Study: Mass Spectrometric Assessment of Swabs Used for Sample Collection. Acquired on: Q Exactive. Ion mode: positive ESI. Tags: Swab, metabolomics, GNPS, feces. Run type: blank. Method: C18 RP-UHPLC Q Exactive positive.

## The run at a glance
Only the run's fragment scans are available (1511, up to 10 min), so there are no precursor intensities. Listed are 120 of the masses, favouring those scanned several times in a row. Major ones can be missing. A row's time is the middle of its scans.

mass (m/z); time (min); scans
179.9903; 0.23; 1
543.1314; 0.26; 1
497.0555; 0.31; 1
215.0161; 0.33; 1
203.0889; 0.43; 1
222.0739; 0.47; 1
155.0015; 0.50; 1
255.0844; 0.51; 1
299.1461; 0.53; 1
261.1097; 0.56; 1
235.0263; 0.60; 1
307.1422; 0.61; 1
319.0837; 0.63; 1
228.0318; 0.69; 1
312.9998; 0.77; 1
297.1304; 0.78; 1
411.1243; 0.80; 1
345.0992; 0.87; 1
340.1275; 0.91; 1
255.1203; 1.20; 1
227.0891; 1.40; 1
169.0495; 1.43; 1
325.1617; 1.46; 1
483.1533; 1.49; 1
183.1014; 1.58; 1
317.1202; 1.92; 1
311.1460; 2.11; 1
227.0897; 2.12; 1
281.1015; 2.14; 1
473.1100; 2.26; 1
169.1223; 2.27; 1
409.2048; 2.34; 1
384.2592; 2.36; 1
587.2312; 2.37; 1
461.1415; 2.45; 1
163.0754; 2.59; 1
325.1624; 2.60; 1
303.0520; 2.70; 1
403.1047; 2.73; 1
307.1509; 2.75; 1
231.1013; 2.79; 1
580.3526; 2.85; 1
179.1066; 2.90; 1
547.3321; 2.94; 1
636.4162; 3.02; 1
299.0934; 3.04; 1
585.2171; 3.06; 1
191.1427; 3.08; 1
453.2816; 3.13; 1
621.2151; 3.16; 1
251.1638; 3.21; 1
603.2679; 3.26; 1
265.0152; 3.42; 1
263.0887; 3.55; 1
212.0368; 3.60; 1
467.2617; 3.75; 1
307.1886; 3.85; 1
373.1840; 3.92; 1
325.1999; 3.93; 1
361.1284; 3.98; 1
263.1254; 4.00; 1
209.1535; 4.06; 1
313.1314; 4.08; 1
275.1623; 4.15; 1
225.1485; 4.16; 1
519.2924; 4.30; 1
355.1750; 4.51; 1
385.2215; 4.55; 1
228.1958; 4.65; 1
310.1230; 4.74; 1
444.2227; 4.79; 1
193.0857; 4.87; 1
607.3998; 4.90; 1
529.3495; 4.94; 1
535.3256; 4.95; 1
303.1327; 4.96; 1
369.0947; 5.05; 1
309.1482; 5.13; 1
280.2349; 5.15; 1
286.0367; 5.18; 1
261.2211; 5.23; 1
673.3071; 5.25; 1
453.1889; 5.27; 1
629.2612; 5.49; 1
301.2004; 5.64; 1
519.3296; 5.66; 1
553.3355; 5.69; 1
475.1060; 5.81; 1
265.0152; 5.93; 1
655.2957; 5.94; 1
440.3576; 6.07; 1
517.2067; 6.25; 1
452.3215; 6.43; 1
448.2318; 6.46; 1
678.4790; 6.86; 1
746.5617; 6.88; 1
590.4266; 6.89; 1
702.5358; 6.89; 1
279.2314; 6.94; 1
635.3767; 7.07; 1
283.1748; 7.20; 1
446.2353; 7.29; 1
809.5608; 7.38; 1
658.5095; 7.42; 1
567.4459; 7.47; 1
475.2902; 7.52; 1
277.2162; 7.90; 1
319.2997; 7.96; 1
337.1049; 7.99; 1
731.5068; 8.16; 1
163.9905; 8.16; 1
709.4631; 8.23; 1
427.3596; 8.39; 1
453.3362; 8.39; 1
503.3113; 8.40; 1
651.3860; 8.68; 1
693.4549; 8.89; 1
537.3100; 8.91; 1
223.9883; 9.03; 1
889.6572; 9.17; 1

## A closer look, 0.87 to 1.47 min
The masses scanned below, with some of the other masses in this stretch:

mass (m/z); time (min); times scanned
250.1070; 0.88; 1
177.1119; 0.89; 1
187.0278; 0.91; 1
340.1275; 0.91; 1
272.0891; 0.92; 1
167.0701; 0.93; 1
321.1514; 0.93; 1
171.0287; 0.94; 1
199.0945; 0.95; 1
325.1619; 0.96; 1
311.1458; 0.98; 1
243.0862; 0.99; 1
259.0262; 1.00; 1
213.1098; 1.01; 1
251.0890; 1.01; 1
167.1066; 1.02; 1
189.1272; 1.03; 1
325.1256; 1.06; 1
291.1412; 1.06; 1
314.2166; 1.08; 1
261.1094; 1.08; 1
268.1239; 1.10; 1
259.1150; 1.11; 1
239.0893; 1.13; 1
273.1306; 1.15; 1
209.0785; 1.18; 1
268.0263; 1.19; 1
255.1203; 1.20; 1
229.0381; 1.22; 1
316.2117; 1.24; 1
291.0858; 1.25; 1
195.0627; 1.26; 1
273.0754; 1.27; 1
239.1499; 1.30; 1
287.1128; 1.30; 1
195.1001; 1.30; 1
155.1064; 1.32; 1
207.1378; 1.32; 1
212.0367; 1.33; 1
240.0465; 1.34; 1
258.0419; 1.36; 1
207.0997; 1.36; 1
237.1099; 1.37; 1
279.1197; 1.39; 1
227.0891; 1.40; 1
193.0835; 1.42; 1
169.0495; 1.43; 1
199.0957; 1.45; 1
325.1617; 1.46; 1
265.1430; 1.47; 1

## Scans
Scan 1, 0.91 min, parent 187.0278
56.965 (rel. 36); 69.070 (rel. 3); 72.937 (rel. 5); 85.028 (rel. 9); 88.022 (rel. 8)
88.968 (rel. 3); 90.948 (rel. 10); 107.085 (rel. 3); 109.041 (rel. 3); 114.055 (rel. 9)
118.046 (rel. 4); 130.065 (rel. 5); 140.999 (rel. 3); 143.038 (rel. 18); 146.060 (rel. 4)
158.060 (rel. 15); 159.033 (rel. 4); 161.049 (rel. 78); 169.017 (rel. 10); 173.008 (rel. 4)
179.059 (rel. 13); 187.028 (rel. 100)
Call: Reads as calcium adduct ion (CaC7H10NONa+). Estimated probability 0.55.

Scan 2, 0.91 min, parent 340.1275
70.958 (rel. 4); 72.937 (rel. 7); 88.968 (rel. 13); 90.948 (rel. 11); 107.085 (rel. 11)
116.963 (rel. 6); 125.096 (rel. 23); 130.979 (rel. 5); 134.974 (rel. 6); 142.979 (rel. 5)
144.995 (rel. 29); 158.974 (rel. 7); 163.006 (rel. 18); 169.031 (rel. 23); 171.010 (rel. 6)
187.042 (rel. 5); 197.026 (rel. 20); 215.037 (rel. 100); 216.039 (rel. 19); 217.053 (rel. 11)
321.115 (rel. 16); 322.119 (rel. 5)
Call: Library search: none. Formula: undetermined. By mass alone: 125.096 C8H13O+, 107.085 C8H11+.

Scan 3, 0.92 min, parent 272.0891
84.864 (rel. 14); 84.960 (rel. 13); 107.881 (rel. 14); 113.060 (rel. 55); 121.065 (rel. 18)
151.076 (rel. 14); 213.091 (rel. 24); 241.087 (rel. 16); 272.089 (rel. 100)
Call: Ion formula C13H15NNaO4+; adduct and structure open. This ion alone may not settle the call. Estimated probability 0.92.

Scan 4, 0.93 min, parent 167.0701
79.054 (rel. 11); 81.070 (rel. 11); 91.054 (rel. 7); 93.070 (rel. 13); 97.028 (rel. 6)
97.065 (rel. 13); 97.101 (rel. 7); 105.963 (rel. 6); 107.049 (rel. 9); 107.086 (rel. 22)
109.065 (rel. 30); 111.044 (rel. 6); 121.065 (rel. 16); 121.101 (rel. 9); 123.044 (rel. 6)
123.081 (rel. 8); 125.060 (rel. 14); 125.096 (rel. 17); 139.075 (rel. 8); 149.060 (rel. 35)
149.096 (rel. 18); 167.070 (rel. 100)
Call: Fragment formulas: 149.060 C9H9O2+, 109.065 C7H9O+. Ion formula C9H11O3+; adduct and structure open. Estimated probability 1.00.

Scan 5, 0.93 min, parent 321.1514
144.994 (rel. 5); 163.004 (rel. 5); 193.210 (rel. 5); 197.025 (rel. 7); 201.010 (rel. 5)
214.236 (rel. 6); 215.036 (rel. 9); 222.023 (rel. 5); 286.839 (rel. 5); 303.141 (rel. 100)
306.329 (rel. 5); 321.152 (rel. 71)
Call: Ion formula probably C12H26NaO8+. This scan alone may not settle the call. Estimated probability 0.83.

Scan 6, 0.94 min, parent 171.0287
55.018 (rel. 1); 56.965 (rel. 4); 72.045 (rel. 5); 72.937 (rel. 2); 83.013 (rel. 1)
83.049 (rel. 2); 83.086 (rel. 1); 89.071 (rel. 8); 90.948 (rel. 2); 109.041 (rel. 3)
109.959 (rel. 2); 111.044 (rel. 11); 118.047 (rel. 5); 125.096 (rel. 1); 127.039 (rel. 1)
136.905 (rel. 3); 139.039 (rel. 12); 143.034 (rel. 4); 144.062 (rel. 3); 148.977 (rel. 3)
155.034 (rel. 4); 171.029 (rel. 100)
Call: Fragment formulas: 143.034 C6H7O4+, 83.049 C5H7O+, 55.018 C3H3O+. Likely formula C7H6O5 ([M+H]+, ion C7H7O5+).

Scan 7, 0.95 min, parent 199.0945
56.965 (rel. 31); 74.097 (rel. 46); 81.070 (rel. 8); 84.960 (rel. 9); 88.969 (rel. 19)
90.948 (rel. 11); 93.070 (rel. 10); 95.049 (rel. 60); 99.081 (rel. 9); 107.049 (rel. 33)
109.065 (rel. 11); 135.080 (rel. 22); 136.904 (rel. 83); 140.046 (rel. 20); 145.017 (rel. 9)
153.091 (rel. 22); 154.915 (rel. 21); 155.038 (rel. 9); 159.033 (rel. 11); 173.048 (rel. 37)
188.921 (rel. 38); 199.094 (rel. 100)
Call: Ion formula probably C8H16NaO4+. This ion alone may not settle the call. Much of the strong signal is not assigned to this ion.

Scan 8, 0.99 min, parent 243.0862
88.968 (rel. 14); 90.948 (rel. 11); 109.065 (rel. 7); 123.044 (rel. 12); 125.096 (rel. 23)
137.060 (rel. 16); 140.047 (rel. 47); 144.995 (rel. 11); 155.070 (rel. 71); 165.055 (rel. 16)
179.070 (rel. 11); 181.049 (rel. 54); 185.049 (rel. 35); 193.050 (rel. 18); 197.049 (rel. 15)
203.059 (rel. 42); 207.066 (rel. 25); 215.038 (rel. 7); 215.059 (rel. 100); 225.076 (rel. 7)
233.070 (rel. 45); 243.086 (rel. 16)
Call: Likely formula C11H14O6 ([M+H]+, ion C11H15O6+). Estimated probability 1.00.
Possible structures for C11H14O6 [M+H]+ (probability): 2,3-dihydroxy-1-(4-hydroxy-3,5-dimethoxyphenyl)propan-1-one, COc1cc(C(=O)C(O)CO)cc(OC)c1O, p=0.43 | COc1cc(C(=O)C(O)CO)cc(CO)c1O, p=0.04 | other, p=0.53

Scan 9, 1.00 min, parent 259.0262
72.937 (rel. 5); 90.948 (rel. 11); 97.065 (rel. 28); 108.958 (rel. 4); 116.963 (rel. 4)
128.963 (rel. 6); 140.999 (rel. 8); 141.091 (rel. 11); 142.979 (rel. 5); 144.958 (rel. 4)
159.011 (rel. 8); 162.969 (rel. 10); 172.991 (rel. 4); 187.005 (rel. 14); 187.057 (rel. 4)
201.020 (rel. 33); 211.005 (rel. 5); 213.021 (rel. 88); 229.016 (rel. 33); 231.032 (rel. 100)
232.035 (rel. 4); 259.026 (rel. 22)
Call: Reads as iron adduct ion (FeC9H15O5+). Estimated probability 0.85.

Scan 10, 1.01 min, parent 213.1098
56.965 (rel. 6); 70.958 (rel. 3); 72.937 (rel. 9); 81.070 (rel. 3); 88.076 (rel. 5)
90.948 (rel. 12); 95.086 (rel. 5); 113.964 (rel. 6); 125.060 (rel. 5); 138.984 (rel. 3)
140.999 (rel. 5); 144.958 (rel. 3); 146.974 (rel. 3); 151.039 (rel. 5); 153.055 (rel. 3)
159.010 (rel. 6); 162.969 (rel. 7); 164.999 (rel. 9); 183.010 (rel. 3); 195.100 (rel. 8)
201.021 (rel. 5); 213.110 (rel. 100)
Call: Ion formula probably C9H18NaO4+. The call may need more than this one scan.

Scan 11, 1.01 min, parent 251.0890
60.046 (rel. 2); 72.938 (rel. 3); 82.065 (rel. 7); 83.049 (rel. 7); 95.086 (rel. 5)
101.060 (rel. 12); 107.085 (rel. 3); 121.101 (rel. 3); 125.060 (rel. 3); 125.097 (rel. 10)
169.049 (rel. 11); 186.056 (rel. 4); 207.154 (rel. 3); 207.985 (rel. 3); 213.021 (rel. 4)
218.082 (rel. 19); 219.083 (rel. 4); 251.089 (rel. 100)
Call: Ion formula probably C11H16NaO5+. This ion alone may not settle the call. Estimated probability 0.75.

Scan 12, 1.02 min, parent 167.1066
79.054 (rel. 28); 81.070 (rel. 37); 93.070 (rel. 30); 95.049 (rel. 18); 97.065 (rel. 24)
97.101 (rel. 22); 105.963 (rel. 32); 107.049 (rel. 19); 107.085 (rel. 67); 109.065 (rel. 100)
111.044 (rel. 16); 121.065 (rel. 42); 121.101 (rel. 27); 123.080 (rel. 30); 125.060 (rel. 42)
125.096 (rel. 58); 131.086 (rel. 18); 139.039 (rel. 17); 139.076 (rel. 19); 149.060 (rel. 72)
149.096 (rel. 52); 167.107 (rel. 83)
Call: Assigned ions: 109.065 C7H9O+, 107.085 C8H11+. Likely formula C10H14O2 ([M+H]+, ion C10H15O2+). Estimated probability 0.83.

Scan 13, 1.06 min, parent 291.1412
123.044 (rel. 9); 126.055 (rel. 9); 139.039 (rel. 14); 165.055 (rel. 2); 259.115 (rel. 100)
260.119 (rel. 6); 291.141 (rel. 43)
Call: Ion formula probably C11H24NaO7+. This ion alone may not settle the call. Estimated probability 0.65.

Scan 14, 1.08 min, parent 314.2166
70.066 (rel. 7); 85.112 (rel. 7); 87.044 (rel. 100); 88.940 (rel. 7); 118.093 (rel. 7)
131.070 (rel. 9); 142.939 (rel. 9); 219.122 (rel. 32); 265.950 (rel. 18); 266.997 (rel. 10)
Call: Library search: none. Formula: undetermined. By mass alone: 87.044 C4H7O2+, 70.066 C4H8N+.

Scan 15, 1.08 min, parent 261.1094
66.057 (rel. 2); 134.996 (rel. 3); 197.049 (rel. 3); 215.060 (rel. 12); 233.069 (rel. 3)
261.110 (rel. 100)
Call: Ion formula C13H18NaO4+; adduct and structure open. This ion alone may not settle the call.

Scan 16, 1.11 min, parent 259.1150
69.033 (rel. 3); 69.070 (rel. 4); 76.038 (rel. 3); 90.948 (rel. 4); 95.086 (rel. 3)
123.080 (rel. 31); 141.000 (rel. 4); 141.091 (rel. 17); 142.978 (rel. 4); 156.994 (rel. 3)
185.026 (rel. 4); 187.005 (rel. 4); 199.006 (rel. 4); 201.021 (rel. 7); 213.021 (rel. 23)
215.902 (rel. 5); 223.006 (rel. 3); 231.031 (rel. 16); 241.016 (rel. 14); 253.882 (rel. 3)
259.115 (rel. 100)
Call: Ion formula probably C10H20NaO6+. This ion alone may not settle the call.

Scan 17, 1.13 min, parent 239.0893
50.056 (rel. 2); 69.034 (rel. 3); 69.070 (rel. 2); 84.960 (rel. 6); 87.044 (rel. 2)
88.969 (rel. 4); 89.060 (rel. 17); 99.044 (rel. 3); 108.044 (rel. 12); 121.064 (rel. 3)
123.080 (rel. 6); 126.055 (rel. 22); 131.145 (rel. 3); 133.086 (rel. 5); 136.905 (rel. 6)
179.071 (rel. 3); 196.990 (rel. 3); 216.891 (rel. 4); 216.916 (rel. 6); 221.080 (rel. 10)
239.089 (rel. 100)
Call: Ion formula C10H16NaO5+; adduct and structure open. This scan alone may not settle the call.

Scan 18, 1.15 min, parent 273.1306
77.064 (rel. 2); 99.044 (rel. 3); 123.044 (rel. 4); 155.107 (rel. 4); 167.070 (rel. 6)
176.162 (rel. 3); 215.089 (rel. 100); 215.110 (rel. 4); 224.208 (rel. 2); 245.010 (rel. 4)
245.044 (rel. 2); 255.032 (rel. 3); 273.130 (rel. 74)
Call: Peaks explained: 215.089 C8H16NaO5+, 167.070 C9H11O3+, 155.107 C9H15O2+. Likely formula C11H22O6 ([M+Na]+, ion C11H22NaO6+). Estimated probability 0.70.

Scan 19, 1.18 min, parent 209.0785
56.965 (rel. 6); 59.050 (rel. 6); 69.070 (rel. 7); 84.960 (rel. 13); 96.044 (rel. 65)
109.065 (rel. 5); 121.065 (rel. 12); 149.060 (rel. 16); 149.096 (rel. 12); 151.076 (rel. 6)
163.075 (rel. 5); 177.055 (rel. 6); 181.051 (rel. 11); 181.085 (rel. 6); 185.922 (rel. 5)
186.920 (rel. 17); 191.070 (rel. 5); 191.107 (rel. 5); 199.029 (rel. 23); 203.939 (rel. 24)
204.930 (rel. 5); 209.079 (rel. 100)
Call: Ion formula probably C9H14NaO4+. This scan alone may not settle the call. Much of the strong signal is not assigned to this ion.

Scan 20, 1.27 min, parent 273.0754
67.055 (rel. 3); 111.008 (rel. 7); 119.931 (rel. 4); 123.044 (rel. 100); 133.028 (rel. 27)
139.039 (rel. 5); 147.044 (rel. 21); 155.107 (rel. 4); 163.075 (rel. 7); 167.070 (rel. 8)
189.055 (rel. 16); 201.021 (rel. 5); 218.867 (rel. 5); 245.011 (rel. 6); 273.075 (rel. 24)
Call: Assigned ions: 133.028 C8H5O2+, 123.044 C7H7O2+. Likely formula C15H12O5 ([M+H]+, ion C15H13O5+). Estimated probability 0.85.

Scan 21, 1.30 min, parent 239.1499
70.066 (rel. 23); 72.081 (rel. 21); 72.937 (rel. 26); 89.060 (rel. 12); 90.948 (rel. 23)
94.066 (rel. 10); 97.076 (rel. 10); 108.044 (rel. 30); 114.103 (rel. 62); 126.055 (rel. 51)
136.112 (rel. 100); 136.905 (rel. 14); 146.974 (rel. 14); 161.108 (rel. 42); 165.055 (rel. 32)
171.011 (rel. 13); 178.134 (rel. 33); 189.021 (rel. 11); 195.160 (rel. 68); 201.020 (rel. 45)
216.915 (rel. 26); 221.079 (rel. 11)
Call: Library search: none. Formula candidates: C11H19N4O2+, score 0.21. Mass differences fit CO2 to 195.160. By mass alone: 161.108 C10H13N2+, 136.112 C9H14N+, 108.044 C6H6NO+, 72.081 C4H10N+, 70.066 C4H8N+. Often a marker: 70.066 (proline immonium); isomers are possible.

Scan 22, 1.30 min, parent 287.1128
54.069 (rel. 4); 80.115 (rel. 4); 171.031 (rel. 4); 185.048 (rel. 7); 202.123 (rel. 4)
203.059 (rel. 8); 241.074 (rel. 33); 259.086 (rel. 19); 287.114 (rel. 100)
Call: Ion formula probably C14H15N4O3+.

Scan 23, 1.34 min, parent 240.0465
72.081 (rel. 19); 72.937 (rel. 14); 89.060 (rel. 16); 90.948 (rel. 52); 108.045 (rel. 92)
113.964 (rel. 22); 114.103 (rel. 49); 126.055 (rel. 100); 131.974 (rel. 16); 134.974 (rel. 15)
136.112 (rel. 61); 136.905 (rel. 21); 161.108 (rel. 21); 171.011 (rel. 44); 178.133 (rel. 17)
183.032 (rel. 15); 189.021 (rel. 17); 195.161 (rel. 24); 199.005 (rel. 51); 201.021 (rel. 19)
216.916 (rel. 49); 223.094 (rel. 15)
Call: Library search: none. Formula: undetermined. By mass alone: 108.045 C6H6NO+, 89.060 C4H9O2+, 72.081 C4H10N+. Often a marker: 89.060 (polyethylene glycol unit); isomers are possible.

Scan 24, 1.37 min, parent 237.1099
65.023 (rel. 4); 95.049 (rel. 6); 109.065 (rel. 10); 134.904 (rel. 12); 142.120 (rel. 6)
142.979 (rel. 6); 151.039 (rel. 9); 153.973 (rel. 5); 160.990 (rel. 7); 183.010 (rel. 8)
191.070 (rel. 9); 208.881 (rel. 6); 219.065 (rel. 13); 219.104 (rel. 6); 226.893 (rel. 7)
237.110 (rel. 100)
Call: Ion formula probably C11H18NaO4+. This ion alone may not settle the call.

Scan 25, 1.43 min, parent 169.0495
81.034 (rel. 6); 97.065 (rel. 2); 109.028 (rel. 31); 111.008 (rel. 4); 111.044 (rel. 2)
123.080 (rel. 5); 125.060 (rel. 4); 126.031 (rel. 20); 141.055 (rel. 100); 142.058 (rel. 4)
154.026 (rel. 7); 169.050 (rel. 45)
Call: Assigned ions: 141.055 C7H9O3+, 109.028 C6H5O2+, 81.034 C5H5O+. Likely formula C8H8O4 ([M+H]+, ion C8H9O4+). Estimated probability 0.84.

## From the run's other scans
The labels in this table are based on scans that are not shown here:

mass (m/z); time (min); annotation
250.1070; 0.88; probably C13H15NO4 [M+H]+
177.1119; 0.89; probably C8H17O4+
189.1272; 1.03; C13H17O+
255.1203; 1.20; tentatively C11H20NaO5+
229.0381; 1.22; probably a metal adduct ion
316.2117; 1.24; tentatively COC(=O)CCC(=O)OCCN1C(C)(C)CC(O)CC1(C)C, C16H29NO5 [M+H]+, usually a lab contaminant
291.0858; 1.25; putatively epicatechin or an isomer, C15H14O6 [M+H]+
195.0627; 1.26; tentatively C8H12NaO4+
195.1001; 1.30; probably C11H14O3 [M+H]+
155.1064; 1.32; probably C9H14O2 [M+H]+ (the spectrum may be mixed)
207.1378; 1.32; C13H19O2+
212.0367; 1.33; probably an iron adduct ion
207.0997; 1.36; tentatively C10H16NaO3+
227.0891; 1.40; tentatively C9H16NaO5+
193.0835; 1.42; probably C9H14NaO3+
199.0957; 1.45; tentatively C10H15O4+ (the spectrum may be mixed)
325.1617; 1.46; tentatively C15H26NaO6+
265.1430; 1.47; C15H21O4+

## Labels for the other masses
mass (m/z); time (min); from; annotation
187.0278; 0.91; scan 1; probably a calcium adduct ion
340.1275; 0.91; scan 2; no label
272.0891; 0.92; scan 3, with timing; probably [M+Na]+ of the molecule that gives 250.1070 (C13H15NO4)
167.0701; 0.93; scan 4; C9H11O3+
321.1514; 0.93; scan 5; tentatively C12H26NaO8+
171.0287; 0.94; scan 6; probably C7H6O5 [M+H]+
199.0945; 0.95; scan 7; tentatively C8H16NaO4+ (the spectrum may be mixed)
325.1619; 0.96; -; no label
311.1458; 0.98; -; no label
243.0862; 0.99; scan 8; probably C11H14O6 [M+H]+
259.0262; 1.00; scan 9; probably an iron adduct ion
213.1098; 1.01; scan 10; tentatively C9H18NaO4+
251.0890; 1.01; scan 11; tentatively C11H16NaO5+
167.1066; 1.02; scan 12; probably C10H14O2 [M+H]+
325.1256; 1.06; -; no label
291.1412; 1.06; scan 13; tentatively C11H24NaO7+
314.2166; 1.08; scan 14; no label
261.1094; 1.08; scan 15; probably C13H18NaO4+
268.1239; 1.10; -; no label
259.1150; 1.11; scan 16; tentatively C10H20NaO6+
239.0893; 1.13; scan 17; probably C10H16NaO5+
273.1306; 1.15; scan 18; probably C11H22O6 [M+Na]+
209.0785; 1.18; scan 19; tentatively C9H14NaO4+ (the spectrum may be mixed)
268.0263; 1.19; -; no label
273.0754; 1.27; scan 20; probably C15H12O5 [M+H]+
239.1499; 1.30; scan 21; no label
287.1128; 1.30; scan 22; tentatively C14H15N4O3+
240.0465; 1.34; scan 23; no label
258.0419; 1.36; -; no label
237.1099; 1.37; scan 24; tentatively C11H18NaO4+
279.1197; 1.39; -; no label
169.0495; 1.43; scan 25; probably C8H8O4 [M+H]+

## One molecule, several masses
- At 0.88 min, 2 masses probably come from one molecule, C13H15NO4: 250.1070 [M+H]+ and 272.0891 [M+Na]+.